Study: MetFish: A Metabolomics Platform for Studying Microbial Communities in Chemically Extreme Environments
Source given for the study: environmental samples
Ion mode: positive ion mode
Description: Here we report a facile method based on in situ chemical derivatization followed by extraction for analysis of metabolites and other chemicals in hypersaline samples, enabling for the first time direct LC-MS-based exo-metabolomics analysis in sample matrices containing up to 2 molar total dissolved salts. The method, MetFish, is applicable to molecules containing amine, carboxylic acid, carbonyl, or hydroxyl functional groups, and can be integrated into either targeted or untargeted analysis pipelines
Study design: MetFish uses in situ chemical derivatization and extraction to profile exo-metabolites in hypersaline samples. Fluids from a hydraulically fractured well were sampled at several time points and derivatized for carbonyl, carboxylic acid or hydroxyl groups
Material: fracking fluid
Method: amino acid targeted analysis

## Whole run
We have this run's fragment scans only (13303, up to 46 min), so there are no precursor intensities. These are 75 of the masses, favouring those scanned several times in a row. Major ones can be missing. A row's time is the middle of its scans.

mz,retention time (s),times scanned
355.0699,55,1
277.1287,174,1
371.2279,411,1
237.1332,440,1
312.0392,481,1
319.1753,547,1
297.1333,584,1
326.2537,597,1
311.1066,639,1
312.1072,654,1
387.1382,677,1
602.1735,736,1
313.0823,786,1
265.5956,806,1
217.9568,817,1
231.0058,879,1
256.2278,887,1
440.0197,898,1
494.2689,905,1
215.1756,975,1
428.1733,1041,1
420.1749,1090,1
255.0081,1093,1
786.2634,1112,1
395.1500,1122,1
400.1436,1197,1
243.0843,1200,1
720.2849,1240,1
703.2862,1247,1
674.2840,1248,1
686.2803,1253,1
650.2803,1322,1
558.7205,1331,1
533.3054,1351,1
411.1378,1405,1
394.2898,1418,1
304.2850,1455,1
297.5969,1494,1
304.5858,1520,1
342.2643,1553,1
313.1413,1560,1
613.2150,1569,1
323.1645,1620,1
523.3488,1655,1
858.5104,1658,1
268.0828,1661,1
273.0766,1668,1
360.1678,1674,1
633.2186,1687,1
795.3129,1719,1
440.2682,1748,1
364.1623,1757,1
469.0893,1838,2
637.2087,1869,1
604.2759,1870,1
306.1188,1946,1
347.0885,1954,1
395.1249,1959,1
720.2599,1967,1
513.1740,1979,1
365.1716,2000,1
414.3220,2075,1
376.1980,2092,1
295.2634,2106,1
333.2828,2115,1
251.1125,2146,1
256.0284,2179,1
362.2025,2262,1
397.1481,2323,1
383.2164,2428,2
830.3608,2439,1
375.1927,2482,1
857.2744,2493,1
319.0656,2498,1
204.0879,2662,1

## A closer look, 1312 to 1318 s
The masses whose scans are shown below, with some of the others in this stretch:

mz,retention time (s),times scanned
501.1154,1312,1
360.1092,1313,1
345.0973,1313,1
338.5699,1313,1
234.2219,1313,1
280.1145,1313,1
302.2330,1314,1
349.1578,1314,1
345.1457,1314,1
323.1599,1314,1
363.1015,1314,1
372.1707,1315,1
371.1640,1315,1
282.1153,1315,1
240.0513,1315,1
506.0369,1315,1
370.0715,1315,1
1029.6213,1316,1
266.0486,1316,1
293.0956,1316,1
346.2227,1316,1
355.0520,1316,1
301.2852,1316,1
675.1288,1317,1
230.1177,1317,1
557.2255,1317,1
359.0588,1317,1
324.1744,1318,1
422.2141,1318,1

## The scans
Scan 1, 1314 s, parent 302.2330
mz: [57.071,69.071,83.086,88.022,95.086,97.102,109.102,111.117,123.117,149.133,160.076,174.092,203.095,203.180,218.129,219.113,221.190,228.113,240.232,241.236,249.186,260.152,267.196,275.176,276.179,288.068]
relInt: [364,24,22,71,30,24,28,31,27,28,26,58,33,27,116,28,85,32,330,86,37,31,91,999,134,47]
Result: Tentative composition C16H32NO4+.

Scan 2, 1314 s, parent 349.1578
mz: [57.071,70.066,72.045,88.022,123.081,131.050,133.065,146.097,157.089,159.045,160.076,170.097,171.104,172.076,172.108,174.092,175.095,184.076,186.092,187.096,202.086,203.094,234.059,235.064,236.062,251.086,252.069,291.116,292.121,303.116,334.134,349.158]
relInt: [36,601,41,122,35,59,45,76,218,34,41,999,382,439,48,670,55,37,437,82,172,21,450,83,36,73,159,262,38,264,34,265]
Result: Neutral losses: C2H6O to 303.116. Fragment formulas: 234.059 C12H12NO2S+, 186.092 C12H12NO+, 172.076 C11H10NO+, 70.066 C4H8N+. Likely formula C18H24N2O3S ([M+H]+, ion C18H25N2O3S+). Confidence 0.73.

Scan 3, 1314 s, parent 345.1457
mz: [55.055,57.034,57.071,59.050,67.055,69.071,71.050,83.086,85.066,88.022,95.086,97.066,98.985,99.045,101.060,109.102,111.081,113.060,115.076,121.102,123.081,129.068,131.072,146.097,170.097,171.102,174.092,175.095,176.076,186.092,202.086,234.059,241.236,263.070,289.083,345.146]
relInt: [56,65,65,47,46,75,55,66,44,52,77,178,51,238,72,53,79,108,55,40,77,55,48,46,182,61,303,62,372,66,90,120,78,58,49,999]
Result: Fragments with one fitting formula: 113.060 C6H9O2+, 111.081 C7H11O+, 99.045 C5H7O2+, 97.066 C6H9O+, 95.086 C7H11+. No confident formula. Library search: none.

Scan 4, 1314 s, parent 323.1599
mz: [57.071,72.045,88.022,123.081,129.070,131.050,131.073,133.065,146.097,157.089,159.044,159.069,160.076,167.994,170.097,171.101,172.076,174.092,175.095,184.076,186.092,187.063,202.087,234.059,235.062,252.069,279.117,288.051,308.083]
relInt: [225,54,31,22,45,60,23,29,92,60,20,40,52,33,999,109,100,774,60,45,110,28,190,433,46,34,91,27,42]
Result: Fragments with one fitting formula: 146.097 C10H12N+, 72.045 C3H6NO+, 57.071 C4H9+. No confident formula. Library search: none.

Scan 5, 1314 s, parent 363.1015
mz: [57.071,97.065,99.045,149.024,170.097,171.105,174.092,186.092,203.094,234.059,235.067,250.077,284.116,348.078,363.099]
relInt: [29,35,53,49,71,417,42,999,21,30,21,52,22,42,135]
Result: Formula candidates: C17H19N2O5S+, score 0.81. The first would be C17H18N2O5S as [M+H]+. Under C17H19N2O5S+: fragment formulas: 186.092 C12H12NO+, 149.024 C8H5O3+, 99.045 C5H7O2+. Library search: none.

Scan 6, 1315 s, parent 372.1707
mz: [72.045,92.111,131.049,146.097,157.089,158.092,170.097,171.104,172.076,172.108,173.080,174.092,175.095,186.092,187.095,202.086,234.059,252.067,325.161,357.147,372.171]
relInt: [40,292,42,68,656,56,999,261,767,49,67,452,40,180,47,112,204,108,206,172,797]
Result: Reads as calcium adduct ion (CaC13H33N2O5Cl+). Confidence 0.51.

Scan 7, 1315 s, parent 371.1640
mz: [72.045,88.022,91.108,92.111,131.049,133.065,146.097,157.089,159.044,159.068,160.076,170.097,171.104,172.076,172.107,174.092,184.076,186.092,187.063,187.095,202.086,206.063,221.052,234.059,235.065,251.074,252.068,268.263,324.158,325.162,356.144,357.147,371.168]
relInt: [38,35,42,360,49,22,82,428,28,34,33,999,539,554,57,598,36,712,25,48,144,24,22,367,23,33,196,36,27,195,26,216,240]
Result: Fragments with one fitting formula: 146.097 C10H12N+. No confident formula. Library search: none.

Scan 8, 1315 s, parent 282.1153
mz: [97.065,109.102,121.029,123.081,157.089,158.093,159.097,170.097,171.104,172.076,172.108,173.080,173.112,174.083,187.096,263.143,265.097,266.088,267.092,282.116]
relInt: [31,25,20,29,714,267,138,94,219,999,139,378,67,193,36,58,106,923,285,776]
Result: Tentative composition C14H20NO3S+. Another ion of the same compound would help confirm this.

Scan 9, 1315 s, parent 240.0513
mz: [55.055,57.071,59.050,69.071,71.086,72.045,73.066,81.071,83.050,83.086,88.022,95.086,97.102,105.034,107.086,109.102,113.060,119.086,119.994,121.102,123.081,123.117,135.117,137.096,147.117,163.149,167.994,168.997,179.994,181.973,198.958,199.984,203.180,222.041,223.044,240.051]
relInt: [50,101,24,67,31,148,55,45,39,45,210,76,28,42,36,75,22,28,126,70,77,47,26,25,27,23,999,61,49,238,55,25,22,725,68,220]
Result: Likely formula C11H13NOS2 ([M+H]+, ion C11H14NOS2+). Confidence 0.94. Class: Benzothiazoles.
Possible structures for C11H13NOS2 [M+H]+ (probability):
- 0.23 3-(1,3-benzothiazol-2-ylsulfanyl)butan-2-ol, CC(O)C(C)Sc1nc2ccccc2s1
- 0.16 1-(1,3-benzothiazol-2-ylsulfanyl)butan-2-ol, CCC(O)CSc1nc2ccccc2s1
- 0.05 4-(1,3-benzothiazol-2-ylsulfanyl)butan-2-ol, CC(O)CCSc1nc2ccccc2s1
- 0.56 not listed

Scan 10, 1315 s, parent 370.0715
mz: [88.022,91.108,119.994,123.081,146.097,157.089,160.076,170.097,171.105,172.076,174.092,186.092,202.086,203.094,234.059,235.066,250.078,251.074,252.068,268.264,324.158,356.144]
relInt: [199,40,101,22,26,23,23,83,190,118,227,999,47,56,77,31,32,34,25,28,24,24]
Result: Formula candidates: C14H16N3O7S+, score 0.24. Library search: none.

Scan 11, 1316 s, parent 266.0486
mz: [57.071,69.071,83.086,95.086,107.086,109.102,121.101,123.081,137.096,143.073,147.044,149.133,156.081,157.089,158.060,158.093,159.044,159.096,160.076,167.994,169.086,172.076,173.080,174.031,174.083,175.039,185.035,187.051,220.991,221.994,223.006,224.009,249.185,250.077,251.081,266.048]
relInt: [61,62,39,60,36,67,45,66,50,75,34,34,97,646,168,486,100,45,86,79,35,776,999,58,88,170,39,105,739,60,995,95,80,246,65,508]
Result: Neutral losses: C2H7N to 220.991. Fragment formulas: 223.006 C10H7O4S+, 175.039 C10H7O3+, 172.076 C11H10NO+, 159.044 C10H7O2+, 158.060 C10H8NO+, 156.081 C11H10N+. Likely formula C12H11NO4S ([M+H]+, ion C12H12NO4S+). Confidence 0.82.

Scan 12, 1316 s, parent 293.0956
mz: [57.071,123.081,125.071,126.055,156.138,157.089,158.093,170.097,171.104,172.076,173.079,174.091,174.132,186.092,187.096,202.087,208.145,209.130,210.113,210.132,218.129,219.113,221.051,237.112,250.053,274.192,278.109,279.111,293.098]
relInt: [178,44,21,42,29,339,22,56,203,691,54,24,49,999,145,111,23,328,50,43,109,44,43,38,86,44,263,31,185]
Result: Fragment formulas: 186.092 C12H12NO+, 172.076 C11H10NO+. Tentative composition C14H17N2O3S+. Confidence 0.65.

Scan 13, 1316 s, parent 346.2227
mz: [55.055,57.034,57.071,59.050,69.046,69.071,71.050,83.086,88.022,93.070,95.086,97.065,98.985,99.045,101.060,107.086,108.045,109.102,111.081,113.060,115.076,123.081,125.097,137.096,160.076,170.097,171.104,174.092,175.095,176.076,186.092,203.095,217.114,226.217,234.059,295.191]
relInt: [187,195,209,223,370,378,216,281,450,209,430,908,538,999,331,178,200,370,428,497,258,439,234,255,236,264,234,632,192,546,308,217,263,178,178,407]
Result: Fragments with one fitting formula: 123.081 C8H11O+, 113.060 C6H9O2+, 99.045 C5H7O2+, 97.065 C6H9O+, 95.086 C7H11+. Formula candidates: C17H32NO6+, score 0.37. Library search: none.

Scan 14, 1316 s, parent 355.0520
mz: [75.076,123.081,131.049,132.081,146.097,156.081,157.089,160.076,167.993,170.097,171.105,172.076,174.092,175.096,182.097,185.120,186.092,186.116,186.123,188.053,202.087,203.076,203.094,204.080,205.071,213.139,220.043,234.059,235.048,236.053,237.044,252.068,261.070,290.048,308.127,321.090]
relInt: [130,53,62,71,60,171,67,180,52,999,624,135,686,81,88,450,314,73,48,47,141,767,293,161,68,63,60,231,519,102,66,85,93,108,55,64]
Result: Fragments with one fitting formula: 146.097 C10H12N+, 132.081 C9H10N+. No confident formula. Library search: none.

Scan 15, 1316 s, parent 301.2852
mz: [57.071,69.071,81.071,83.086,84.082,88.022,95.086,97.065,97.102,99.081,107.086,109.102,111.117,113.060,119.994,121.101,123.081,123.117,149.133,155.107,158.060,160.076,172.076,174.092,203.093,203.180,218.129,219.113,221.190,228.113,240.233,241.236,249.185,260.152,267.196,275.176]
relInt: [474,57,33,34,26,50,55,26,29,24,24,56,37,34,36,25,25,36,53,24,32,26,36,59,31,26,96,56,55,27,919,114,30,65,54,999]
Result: Likely formula C17H36N2O2 ([M+H]+, ion C17H37N2O2+). Confidence 0.78.
Possible structures (probability):
- 0.37 lauramidopropyl dimethylamine oxide, CCCCCCCCCCCC(=O)NCCC[N+](C)(C)[O-] as [M+H]+
- 0.04 N-[3-[ethyl(hydroxy)amino]propyl]dodecanamide, CCCCCCCCCCCC(=O)NCCCN(O)CC as [M+H]+
- 0.04 3-(dodecanoylamino)propyl-hydroxy-dimethylazanium, CCCCCCCCCCCC(=O)NCCC[N+](C)(C)O as [M]+
- 0.55 not listed

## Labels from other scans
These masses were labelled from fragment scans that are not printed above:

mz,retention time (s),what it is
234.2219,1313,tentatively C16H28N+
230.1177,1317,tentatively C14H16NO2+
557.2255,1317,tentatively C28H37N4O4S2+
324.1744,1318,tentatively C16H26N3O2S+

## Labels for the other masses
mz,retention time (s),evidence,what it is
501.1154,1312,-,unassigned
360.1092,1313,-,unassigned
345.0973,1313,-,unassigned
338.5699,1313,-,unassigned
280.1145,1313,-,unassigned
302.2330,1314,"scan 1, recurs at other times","tentatively C16H32NO4+ (perhaps background, or a peak's tail)"
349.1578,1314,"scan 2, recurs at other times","probably C18H24N2O3S [M+H]+ (perhaps background, or a peak's tail)"
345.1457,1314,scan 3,unassigned
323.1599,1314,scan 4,unassigned
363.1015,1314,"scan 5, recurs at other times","unassigned (perhaps background, or a peak's tail)"
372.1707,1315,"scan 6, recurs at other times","probably a calcium adduct ion (perhaps background, or a peak's tail)"
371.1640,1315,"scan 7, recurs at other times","unassigned (perhaps background, or a peak's tail)"
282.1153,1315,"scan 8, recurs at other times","tentatively C14H20NO3S+ (perhaps background, or a peak's tail)"
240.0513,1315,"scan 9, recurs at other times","probably C11H13NOS2 [M+H]+ (perhaps background, or a peak's tail)"
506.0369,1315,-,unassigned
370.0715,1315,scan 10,unassigned
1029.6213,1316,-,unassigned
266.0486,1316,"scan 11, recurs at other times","probably C12H11NO4S [M+H]+ (perhaps background, or a peak's tail)"
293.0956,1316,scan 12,tentatively C14H17N2O3S+
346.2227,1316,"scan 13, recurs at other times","unassigned (perhaps background, or a peak's tail)"
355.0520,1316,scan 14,unassigned
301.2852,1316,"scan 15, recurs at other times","probably C17H36N2O2 [M+H]+ (perhaps background, or a peak's tail)"
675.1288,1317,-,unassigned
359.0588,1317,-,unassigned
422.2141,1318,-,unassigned